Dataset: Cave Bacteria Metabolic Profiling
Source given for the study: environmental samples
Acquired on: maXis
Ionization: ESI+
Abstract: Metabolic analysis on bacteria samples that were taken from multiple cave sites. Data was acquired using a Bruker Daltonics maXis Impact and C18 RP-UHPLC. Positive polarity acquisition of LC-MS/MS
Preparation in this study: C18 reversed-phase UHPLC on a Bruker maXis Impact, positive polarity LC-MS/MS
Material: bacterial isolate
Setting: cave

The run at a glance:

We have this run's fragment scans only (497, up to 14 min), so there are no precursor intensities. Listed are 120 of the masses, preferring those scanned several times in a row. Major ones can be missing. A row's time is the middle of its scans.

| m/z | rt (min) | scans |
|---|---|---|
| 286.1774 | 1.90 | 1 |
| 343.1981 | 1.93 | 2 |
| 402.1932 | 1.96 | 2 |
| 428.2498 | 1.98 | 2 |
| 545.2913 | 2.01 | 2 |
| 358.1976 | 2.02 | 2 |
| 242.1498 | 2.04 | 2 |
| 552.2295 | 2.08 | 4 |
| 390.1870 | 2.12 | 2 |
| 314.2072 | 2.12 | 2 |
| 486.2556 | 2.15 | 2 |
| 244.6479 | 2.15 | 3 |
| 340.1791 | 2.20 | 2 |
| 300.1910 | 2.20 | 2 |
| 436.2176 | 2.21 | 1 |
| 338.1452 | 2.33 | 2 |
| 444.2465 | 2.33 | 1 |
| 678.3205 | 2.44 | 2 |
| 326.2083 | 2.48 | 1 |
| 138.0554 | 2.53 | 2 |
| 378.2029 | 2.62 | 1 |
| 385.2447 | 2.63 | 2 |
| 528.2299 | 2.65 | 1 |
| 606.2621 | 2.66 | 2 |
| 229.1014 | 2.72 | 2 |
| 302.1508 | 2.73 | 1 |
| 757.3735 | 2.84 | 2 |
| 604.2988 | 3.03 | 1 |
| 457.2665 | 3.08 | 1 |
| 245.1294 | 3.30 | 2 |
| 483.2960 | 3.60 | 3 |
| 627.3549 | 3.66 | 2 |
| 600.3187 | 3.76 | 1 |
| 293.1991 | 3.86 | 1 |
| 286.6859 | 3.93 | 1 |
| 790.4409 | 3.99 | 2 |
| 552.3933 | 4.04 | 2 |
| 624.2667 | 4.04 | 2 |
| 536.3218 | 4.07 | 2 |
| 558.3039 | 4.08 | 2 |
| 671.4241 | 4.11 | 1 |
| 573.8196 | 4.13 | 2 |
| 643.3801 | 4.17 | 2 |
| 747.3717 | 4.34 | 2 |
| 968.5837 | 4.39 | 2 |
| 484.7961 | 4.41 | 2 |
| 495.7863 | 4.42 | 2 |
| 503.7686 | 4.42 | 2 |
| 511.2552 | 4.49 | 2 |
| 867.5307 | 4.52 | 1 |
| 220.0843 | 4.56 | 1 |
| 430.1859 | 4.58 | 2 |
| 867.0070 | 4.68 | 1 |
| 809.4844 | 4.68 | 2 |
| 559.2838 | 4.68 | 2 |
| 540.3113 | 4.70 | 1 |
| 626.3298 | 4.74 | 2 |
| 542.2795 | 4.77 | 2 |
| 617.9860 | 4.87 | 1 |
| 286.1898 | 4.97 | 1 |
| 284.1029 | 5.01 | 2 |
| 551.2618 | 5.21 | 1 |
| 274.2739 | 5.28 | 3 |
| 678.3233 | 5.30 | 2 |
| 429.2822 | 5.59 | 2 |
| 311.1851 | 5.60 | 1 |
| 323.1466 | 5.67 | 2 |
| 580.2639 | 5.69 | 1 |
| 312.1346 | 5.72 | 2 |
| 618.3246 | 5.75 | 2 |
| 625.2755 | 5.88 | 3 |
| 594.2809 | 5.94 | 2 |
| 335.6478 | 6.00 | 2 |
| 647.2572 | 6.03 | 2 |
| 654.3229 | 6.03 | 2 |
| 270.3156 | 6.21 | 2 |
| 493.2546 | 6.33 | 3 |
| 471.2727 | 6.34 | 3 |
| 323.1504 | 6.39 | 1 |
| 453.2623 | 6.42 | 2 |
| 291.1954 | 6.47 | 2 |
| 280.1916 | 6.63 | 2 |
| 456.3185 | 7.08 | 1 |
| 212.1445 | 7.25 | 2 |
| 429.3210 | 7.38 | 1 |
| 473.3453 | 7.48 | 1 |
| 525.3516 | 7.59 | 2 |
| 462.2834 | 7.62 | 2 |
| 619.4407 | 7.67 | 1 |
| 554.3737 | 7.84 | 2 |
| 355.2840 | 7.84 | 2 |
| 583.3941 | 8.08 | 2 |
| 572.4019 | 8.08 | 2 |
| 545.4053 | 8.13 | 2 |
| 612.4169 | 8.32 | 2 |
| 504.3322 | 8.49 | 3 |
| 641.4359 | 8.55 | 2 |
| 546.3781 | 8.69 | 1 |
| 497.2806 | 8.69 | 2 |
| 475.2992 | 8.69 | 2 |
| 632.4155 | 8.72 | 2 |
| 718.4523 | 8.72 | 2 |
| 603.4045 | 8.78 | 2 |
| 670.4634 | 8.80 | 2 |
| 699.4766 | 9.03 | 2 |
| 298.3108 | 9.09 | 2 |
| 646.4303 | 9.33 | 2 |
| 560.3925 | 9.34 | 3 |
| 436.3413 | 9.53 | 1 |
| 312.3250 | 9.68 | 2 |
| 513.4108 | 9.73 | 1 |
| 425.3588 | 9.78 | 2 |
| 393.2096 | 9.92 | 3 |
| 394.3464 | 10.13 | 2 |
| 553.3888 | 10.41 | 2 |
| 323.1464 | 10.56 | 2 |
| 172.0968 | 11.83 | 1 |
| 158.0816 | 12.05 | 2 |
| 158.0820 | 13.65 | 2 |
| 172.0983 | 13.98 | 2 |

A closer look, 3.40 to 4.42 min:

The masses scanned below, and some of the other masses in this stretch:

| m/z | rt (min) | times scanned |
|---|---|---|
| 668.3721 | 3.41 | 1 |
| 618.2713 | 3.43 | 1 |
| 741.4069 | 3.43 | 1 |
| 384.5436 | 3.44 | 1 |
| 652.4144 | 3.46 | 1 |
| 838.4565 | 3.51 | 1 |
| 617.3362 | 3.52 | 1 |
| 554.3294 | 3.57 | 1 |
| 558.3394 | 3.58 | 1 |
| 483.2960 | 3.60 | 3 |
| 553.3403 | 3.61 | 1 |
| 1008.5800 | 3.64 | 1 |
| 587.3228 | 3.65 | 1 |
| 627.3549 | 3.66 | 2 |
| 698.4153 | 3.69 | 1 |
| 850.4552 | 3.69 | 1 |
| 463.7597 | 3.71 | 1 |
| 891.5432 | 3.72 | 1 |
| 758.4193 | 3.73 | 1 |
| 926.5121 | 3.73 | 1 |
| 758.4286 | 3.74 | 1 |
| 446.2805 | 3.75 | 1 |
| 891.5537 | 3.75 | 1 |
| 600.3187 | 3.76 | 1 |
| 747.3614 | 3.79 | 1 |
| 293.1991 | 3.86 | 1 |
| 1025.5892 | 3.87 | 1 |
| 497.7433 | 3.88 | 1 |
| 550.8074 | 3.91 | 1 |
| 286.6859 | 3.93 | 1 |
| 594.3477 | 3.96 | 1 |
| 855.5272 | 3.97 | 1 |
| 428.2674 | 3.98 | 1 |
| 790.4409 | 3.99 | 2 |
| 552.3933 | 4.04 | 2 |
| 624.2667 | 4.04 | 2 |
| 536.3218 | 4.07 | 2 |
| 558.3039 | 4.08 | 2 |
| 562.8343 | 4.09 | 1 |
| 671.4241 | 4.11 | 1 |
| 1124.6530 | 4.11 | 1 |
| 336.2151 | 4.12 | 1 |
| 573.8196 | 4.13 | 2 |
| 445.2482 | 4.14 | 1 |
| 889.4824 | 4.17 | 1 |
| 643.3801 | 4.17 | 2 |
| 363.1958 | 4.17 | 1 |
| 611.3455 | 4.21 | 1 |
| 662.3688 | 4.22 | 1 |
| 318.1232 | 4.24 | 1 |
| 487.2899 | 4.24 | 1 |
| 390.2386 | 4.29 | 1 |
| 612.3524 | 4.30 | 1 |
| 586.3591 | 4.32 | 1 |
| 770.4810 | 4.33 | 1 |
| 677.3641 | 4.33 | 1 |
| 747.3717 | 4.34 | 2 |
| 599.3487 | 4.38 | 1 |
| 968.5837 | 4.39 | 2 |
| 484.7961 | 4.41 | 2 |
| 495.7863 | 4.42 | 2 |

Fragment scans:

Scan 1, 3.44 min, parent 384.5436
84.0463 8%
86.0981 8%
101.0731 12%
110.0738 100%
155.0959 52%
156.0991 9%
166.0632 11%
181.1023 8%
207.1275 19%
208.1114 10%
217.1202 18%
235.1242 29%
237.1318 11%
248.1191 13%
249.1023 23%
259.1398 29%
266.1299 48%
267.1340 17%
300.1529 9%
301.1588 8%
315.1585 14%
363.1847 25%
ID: Small ions: 86.0981 C5H12N+, 84.0463 C4H6NO+.

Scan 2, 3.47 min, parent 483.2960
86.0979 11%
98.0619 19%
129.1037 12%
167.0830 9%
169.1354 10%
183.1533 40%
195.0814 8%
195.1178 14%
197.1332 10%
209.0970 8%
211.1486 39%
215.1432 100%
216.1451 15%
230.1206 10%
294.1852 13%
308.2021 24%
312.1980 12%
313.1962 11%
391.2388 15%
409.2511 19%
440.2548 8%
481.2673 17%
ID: Small ions: 169.1354 C9H17N2O+, 98.0619 C5H8NO+, 86.0979 C5H12N+.

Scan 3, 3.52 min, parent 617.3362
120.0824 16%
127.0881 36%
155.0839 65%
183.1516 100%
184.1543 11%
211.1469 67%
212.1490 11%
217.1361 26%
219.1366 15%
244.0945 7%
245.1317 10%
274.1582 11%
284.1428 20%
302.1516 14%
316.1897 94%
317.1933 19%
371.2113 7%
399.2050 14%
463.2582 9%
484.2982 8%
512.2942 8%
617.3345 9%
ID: Ion C30H45N6O8+, likely [M+H]+ of C30H44N6O8; structure open. (p = 0.97). Class: Polypeptides.
Possible structures for C30H44N6O8 [M+H]+ (probability):
8% CC(C)CC(NC(=O)C1CCCN1C(=O)C(Cc1ccccc1)NC(=O)C1CCCN1C(=O)CN)C(=O)NC(CO)C(=O)O (in silico)
8% CCC(C)C(NC(=O)C1CCCN1C(=O)C(Cc1ccccc1)NC(=O)C1CCCN1C(=O)CN)C(=O)NC(CO)C(=O)O (in silico)
84% something else
Annotated peaks:
617.3345: C30H45N6O8+ (precursor)
512.2942: C25H42N3O8+
484.2982: C24H42N3O7+
245.1317: C19H17+
217.1361: C13H17N2O+
211.1469: C16H19+
155.0839: C12H11+
127.0881: C6H11N2O+
120.0824: C8H10N+

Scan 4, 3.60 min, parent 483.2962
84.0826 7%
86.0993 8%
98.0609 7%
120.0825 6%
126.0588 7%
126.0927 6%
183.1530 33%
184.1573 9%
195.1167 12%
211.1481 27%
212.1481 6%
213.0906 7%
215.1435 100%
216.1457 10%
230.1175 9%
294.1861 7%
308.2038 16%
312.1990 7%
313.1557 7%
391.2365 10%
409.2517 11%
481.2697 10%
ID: Small ions: 84.0826 C5H10N+.

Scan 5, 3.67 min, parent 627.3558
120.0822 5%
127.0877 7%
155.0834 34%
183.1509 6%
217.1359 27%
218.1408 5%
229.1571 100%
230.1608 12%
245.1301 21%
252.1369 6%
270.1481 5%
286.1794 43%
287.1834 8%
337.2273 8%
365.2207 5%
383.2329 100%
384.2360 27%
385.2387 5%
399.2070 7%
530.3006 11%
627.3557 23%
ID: Ion C32H47N6O7+, likely [M+H]+ of C32H46N6O7; structure open. (p = 0.88). Class: Polypeptides. A better scan would help confirm this.
Possible structures for C32H46N6O7 [M+H]+ (probability):
16% Isoleucine, L-prolyl-phenylalanyl-prolylglycyl-prolyl-, CCC(C)C(NC(=O)C1CCCN1C(=O)CNC(=O)C1CCCN1C(=O)C(Cc1ccccc1)NC(=O)C1CCCN1)C(=O)O
4% CC(C)CC(NC(=O)C1CCCN1C(=O)CNC(=O)C1CCCN1C(=O)C(N)Cc1ccccc1)C(=O)N1CCCC1C(=O)O (in silico)
80% something else
Annotated peaks:
627.3557: C32H47N6O7+ (precursor)
530.3006: C27H40N5O6+ loss of C5H7NO
399.2070: C21H27N4O4+
217.1359: C13H17N2O+
183.1509: C10H19N2O+
155.0834: C7H11N2O2+
127.0877: C6H11N2O+
120.0822: C8H10N+

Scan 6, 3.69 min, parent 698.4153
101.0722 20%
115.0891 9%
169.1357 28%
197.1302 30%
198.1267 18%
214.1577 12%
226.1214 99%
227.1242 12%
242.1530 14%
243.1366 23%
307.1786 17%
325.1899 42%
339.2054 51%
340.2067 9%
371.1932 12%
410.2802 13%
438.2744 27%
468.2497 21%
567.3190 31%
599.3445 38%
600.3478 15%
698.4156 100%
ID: Tentative composition C32H56N7O10+. A better scan would help confirm this. (p = 0.58).
Annotated peaks:
698.4156: C32H56N7O10+ (precursor)
599.3445: C27H47N6O9+ loss of C5H9NO
468.2497: C21H34N5O7+
198.1267: C14H16N+
197.1302: C10H17N2O2+
169.1357: C9H17N2O+
101.0722: C4H9N2O+

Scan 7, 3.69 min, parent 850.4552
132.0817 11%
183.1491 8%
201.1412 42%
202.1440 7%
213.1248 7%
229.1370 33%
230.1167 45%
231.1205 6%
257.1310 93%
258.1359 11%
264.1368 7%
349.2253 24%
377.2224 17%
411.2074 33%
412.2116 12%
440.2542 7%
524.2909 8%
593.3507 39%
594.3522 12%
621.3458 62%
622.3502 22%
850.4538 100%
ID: Tentative composition C42H60N9O10+. (p = 0.59).
Annotated peaks:
850.4538: C42H60N9O10+ (precursor)
213.1248: C10H17N2O3+
183.1491: C10H19N2O+
132.0817: C9H10N+

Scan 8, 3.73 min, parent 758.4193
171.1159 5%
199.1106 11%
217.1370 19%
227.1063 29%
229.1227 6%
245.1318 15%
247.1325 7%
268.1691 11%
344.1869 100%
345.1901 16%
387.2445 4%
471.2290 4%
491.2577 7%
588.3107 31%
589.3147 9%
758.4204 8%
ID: Tentative composition C36H56N9O9+. This ion alone may not settle the call. (p = 0.52).
Annotated peaks:
758.4204: C36H56N9O9+ (precursor)
268.1691: C18H22NO+
229.1227: C15H17O2+
199.1106: C14H15O+
171.1159: C13H15+

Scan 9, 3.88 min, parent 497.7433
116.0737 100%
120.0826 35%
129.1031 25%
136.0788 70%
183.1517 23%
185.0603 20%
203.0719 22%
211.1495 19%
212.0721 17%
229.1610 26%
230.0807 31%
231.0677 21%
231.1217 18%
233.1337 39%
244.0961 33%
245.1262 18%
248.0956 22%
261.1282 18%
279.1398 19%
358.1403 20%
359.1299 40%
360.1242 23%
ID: Not annotated.

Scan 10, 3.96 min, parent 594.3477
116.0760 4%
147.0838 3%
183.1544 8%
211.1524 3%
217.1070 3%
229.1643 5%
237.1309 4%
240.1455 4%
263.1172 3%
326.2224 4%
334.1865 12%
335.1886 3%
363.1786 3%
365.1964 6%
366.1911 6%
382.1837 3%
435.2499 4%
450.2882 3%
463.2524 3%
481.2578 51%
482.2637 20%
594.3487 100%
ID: Ion C27H49N5NaO8+, likely [M+Na]+ of C27H49N5O8; structure open. This ion alone may not settle the call. (p = 0.72).
Annotated peaks:
594.3487: C27H49N5NaO8+ (precursor)
211.1524: C8H20N4NaO+

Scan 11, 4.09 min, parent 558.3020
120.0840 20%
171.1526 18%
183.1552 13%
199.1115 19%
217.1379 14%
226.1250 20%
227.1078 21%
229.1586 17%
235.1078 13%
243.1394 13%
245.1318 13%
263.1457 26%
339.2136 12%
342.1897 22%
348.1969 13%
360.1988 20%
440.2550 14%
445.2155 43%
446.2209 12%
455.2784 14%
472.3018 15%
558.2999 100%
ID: Losses from the precursor: C3H2O3 to 472.3018.

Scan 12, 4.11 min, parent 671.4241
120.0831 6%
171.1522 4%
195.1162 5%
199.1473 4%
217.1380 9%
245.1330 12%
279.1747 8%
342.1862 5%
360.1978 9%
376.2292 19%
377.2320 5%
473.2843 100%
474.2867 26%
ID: Tentative composition C34H55N8O6+. This ion alone may not settle the call. (p = 0.59).
Annotated peaks:
199.1473: C15H19+
195.1162: C15H15+

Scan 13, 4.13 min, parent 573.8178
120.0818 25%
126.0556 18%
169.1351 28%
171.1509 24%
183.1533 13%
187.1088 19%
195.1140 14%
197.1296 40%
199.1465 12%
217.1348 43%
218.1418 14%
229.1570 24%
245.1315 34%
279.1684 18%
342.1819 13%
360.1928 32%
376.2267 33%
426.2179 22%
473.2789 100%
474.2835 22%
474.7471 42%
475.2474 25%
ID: Unassigned.

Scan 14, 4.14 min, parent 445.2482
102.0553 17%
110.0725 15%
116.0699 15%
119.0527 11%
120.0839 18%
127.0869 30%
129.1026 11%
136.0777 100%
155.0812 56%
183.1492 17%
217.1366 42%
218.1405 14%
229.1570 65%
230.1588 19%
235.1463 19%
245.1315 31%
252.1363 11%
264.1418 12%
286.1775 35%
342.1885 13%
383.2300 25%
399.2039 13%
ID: Losses from the precursor: C2H6O to 399.2039. Small ions: 116.0699 C5H10NO2+, 102.0553 C4H8NO2+.

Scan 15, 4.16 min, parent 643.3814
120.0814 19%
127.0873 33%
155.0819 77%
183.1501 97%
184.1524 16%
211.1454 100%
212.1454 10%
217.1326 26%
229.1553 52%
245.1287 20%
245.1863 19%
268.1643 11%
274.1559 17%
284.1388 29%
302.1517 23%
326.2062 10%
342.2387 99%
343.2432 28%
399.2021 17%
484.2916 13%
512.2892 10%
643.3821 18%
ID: Ion C33H51N6O7+, likely [M+H]+ of C33H50N6O7; structure open. (p = 0.82).
Possible structures for C33H50N6O7 [M+H]+ (probability):
9% CCC(C)C(NC(=O)C(NC(=O)C1CCCN1C(=O)C(Cc1ccccc1)NC(=O)C1CCCN1C(=O)CN)C(C)CC)C(=O)O
3% CCC(C)C(NC(=O)C1CCCN1C(=O)C(Cc1ccccc1)NC(=O)C1CCCN1C(=O)CN)C(=O)NC(CC(C)C)C(=O)O
88% something else
Annotated peaks:
643.3821: C33H51N6O7+ (precursor)
274.1559: C15H20N3O2+
245.1863: C12H25N2O3+
245.1287: C14H17N2O2+
229.1553: C11H21N2O3+
217.1326: C13H17N2O+
212.1454: C15H18N+
211.1454: C11H19N2O2+
183.1501: C10H19N2O+
155.0819: C7H11N2O2+
127.0873: C6H11N2O+
120.0814: C8H10N+

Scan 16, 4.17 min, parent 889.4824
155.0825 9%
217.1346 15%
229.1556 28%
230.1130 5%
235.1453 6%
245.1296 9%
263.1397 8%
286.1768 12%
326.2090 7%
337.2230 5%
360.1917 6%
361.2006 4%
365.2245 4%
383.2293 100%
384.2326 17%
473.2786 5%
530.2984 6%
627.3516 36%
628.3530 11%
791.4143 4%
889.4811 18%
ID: Tentatively CCC(C)C(NC(=O)C1CCCN1C(=O)CNC(=O)C1CCCN1C(=O)C(Cc1ccccc1)NC(=O)C1CCCN1C(=O)C(Cc1ccc(O)cc1)NC(=O)C(N)C(C)C)C(=O)O or a related isomer (C46H64N8O10, [M+H]+). (p = 0.51).
Possible structures for C46H64N8O10 [M+H]+ (probability):
38% CCC(C)C(NC(=O)C1CCCN1C(=O)CNC(=O)C1CCCN1C(=O)C(Cc1ccccc1)NC(=O)C1CCCN1C(=O)C(Cc1ccc(O)cc1)NC(=O)C(N)C(C)C)C(=O)O
62% something else
Annotated peaks:
889.4811: C46H65N8O10+ (precursor)
235.1453: C13H19N2O2+
229.1556: C11H21N2O3+
217.1346: C13H17N2O+
155.0825: C7H11N2O2+

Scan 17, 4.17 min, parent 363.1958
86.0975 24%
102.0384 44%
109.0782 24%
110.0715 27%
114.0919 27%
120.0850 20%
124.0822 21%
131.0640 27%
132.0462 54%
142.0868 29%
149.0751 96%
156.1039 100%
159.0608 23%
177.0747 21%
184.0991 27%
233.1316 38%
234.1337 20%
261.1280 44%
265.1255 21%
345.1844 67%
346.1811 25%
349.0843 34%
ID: Tentative composition C16H31N2O5S+. (p = 0.58).
Possible structures for C16H30N2O5S [M+H]+ (probability):
38% CC(C)(C)C(=O)OCC(C)(C)C(O)C(=O)NCCC(=O)NCCS
62% something else
Annotated peaks:
345.1844: C16H29N2O4S+ loss of H2O
265.1255: C15H21O2S+
261.1280: C11H21N2O3S+
233.1316: C10H21N2O2S+
156.1039: C8H14NO2+
149.0751: C5H13N2OS+
142.0868: C7H12NO2+
131.0640: C5H11N2S+
120.0850: C5H14NS+
114.0919: C6H12NO+
102.0384: C4H8NS+
86.0975: C5H12N+

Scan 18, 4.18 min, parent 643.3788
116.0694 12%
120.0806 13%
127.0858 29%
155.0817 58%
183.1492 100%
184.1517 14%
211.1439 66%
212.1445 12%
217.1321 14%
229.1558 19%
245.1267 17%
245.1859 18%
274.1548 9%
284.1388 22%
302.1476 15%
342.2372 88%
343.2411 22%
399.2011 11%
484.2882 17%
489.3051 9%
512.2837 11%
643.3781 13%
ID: Ion C33H51N6O7+, likely [M+H]+ of C33H50N6O7; structure open. (p = 0.82).
Possible structures for C33H50N6O7 [M+H]+ (probability):
9% CCC(C)C(NC(=O)C(NC(=O)C1CCCN1C(=O)C(Cc1ccccc1)NC(=O)C1CCCN1C(=O)CN)C(C)CC)C(=O)O
3% CCC(C)C(NC(=O)C1CCCN1C(=O)C(Cc1ccccc1)NC(=O)C1CCCN1C(=O)CN)C(=O)NC(CC(C)C)C(=O)O
88% something else
Annotated peaks:
643.3781: C33H51N6O7+ (precursor)
512.2837: C27H38N5O5+
274.1548: C15H20N3O2+
245.1859: C12H25N2O3+
229.1558: C11H21N2O3+
211.1439: C11H19N2O2+
183.1492: C10H19N2O+
155.0817: C7H11N2O2+
127.0858: C6H11N2O+
120.0806: C8H10N+

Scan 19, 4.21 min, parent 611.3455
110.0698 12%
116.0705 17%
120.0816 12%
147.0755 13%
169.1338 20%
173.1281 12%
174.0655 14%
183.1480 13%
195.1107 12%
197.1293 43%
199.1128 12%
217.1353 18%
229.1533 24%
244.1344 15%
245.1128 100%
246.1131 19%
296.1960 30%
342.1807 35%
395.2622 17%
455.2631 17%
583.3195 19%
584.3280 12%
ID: Losses from the precursor: C2H4 to 583.3195. Small ions: 116.0705 C5H10NO2+.

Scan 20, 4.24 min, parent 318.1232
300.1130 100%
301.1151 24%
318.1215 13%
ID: Tentative composition C19H16N3O2+. (p = 0.50).
Annotated peaks:
318.1215: C19H16N3O2+ (precursor)
300.1130: C19H14N3O+ loss of H2O

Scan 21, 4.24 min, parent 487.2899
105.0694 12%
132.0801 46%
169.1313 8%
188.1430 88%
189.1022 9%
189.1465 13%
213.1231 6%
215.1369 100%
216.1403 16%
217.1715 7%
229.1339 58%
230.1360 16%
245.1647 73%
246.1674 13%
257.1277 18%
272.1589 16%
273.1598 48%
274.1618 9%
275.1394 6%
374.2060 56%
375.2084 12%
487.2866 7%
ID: Ion C26H39N4O5+, likely [M+H]+ of C26H38N4O5; structure open. (p = 0.76).
Annotated peaks:
487.2866: C26H39N4O5+ (precursor)
374.2060: C20H28N3O4+
275.1394: C15H19N2O3+
273.1598: C16H21N2O2+
272.1589: C12H22N3O4+
257.1277: C15H17N2O2+
245.1647: C15H21N2O+
229.1339: C14H17N2O+
217.1715: C14H21N2+
215.1369: C10H19N2O3+
213.1231: C10H17N2O3+
189.1022: C11H13N2O+
188.1430: C13H18N+
132.0801: C9H10N+
105.0694: C8H9+

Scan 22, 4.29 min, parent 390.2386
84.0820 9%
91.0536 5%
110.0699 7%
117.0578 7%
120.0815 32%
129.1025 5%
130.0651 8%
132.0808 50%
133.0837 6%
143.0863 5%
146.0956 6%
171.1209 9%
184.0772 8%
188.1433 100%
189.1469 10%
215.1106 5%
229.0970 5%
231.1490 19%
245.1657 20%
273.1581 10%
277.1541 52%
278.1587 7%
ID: Tentative composition C21H32N3O4+. (p = 0.78).
Annotated peaks:
277.1541: C15H21N2O3+
273.1581: C16H21N2O2+
245.1657: C15H21N2O+
231.1490: C14H19N2O+
229.0970: C13H13N2O2+
188.1433: C13H18N+
184.0772: C12H10NO+
146.0956: C10H12N+
143.0863: C11H11+
132.0808: C9H10N+
130.0651: C9H8N+
129.1025: C6H13N2O+
120.0815: C8H10N+
110.0699: C5H8N3+
91.0536: C7H7+
84.0820: C5H10N+

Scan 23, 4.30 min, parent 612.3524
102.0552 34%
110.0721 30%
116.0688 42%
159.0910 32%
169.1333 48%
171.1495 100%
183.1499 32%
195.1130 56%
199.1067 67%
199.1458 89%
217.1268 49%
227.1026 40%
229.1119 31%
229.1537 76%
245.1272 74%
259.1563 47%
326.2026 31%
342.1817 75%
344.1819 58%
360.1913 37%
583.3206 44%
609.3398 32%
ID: Small ions: 116.0688 C5H10NO2+, 102.0552 C4H8NO2+.

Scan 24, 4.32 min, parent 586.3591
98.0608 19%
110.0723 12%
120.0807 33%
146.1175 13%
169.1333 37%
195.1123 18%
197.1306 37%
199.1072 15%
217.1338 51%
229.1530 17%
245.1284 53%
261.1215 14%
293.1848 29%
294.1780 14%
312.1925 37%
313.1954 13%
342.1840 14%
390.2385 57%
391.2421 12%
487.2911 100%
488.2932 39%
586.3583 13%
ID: Ion C31H48N5O6+, likely [M+H]+ of C31H47N5O6; structure open. A better scan would help confirm this. (p = 0.88).
Annotated peaks:
586.3583: C31H48N5O6+ (precursor)
487.2911: C26H39N4O5+ loss of C5H9NO
342.1840: C19H24N3O3+
245.1284: C14H17N2O2+
229.1530: C11H21N2O3+
217.1338: C13H17N2O+
199.1072: C9H15N2O3+
195.1123: C10H15N2O2+
169.1333: C9H17N2O+
146.1175: C7H16NO2+
120.0807: C8H10N+
110.0723: C5H8N3+
98.0608: C5H8NO+

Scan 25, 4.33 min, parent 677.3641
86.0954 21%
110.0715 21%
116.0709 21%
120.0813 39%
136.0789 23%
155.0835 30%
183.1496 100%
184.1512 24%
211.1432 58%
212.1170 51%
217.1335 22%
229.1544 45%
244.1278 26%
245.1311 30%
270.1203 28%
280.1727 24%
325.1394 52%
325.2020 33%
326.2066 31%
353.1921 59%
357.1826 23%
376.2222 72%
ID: Ion C36H49N6O7+, likely [M+H]+ of C36H48N6O7; structure open. A better scan would help confirm this. (p = 0.85).
Annotated peaks:
270.1203: C10H16N5O4+
229.1544: C11H21N2O3+
217.1335: C13H17N2O+
212.1170: C13H14N3+
211.1432: C11H19N2O2+
183.1496: C10H19N2O+
155.0835: C7H11N2O2+
120.0813: C8H10N+
116.0709: C5H10NO2+
110.0715: C5H8N3+
86.0954: C5H12N+

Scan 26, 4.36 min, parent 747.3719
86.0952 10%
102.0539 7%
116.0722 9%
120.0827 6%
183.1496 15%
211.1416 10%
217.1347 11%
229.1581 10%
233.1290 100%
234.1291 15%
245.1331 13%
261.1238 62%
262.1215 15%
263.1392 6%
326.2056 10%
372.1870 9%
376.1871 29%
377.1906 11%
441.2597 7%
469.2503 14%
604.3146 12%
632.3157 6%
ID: Ion C39H51N6O9+, likely [M+H]+ of C39H50N6O9; structure open. A better scan would help confirm this. (p = 0.89).
Annotated peaks:
372.1870: C15H26N5O6+
263.1392: C14H19N2O3+
261.1238: C14H17N2O3+
234.1291: C17H16N+
233.1290: C13H17N2O2+
229.1581: C16H21O+
217.1347: C13H17N2O+
211.1416: C6H19N4O4+
183.1496: C10H19N2O+
120.0827: C8H10N+
116.0722: C5H10NO2+
102.0539: C4H8NO2+
86.0952: C5H12N+

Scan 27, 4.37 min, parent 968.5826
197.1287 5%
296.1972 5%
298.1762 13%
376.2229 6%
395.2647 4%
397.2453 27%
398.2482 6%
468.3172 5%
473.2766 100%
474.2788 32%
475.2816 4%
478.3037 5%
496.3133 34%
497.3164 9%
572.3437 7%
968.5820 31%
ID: Tentatively CC(C)CC(NC(=O)C(Cc1ccccc1)NC(=O)C1CCCN1C(=O)C1CCCN1C(=O)C(NC(=O)C(NC(=O)C(NC(=O)C1CCCN1C(=O)C(N)C(C)O)C(C)C)C(C)C)C(C)C)C(=O)O or a related isomer (C49H77N9O11, [M+H]+). (p = 0.51).
Possible structures for C49H77N9O11 [M+H]+ (probability):
38% CC(C)CC(NC(=O)C(Cc1ccccc1)NC(=O)C1CCCN1C(=O)C1CCCN1C(=O)C(NC(=O)C(NC(=O)C(NC(=O)C1CCCN1C(=O)C(N)C(C)O)C(C)C)C(C)C)C(C)C)C(=O)O
62% something else
Annotated peaks:
968.5820: C49H78N9O11+ (precursor)
197.1287: C10H17N2O2+

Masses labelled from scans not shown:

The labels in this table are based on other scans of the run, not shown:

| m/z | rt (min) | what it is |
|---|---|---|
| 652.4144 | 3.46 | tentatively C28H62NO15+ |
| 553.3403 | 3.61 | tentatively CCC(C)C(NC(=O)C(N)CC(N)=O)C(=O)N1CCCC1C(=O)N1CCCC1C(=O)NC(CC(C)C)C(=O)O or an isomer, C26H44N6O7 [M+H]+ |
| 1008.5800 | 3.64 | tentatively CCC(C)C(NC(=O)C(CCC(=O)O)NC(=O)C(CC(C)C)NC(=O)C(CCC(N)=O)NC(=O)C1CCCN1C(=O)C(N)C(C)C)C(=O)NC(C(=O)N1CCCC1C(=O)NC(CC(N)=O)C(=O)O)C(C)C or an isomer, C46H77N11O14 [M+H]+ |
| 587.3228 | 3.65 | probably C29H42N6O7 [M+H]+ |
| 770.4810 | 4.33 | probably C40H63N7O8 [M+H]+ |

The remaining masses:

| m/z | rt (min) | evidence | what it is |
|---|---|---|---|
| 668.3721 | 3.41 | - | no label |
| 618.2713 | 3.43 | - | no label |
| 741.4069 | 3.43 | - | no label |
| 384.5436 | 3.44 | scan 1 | no label |
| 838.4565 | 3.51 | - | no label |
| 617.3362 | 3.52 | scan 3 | probably C30H44N6O8 [M+H]+ |
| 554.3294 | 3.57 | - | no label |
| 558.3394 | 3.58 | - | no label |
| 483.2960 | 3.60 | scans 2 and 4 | no label |
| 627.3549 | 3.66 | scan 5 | probably C32H46N6O7 [M+H]+ |
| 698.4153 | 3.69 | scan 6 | tentatively C32H56N7O10+ |
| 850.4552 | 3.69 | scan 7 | tentatively C42H60N9O10+ |
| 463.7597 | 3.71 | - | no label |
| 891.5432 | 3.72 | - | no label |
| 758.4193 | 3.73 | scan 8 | tentatively C36H56N9O9+ |
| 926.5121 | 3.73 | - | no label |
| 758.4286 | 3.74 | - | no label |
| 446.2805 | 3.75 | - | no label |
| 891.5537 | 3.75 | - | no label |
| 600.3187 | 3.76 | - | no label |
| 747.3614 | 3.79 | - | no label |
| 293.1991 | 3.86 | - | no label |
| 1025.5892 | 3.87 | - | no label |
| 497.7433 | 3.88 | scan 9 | no label |
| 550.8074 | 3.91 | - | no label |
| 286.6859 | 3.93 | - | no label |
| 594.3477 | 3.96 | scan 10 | probably C27H49N5O8 [M+Na]+ |
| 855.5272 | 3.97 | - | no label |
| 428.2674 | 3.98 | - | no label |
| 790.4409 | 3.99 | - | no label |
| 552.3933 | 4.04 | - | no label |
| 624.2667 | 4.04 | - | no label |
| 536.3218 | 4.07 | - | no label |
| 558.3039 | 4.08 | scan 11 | no label |
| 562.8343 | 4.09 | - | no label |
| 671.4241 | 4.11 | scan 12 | tentatively C34H55N8O6+ |
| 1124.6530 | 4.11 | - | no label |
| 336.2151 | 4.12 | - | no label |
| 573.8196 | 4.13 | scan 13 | no label |
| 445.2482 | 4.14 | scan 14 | no label |
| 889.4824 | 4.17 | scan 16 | tentatively CCC(C)C(NC(=O)C1CCCN1C(=O)CNC(=O)C1CCCN1C(=O)C(Cc1ccccc1)NC(=O)C1CCCN1C(=O)C(Cc1ccc(O)cc1)NC(=O)C(N)C(C)C)C(=O)O or an isomer, C46H64N8O10 [M+H]+ |
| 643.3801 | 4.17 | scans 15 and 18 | probably C33H50N6O7 [M+H]+ |
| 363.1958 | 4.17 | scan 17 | tentatively C16H31N2O5S+ |
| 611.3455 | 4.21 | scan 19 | no label |
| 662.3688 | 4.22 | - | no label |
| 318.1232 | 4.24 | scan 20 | tentatively C19H16N3O2+ |
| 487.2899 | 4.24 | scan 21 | probably C26H38N4O5 [M+H]+ |
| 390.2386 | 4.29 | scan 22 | tentatively C21H32N3O4+ |
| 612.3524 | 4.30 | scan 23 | no label |
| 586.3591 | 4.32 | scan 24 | probably C31H47N5O6 [M+H]+ |
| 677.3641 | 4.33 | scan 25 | probably C36H48N6O7 [M+H]+ |
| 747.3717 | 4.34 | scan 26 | probably C39H50N6O9 [M+H]+ |
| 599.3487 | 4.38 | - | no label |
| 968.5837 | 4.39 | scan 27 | tentatively CC(C)CC(NC(=O)C(Cc1ccccc1)NC(=O)C1CCCN1C(=O)C1CCCN1C(=O)C(NC(=O)C(NC(=O)C(NC(=O)C1CCCN1C(=O)C(N)C(C)O)C(C)C)C(C)C)C(C)C)C(=O)O or an isomer, C49H77N9O11 [M+H]+ |
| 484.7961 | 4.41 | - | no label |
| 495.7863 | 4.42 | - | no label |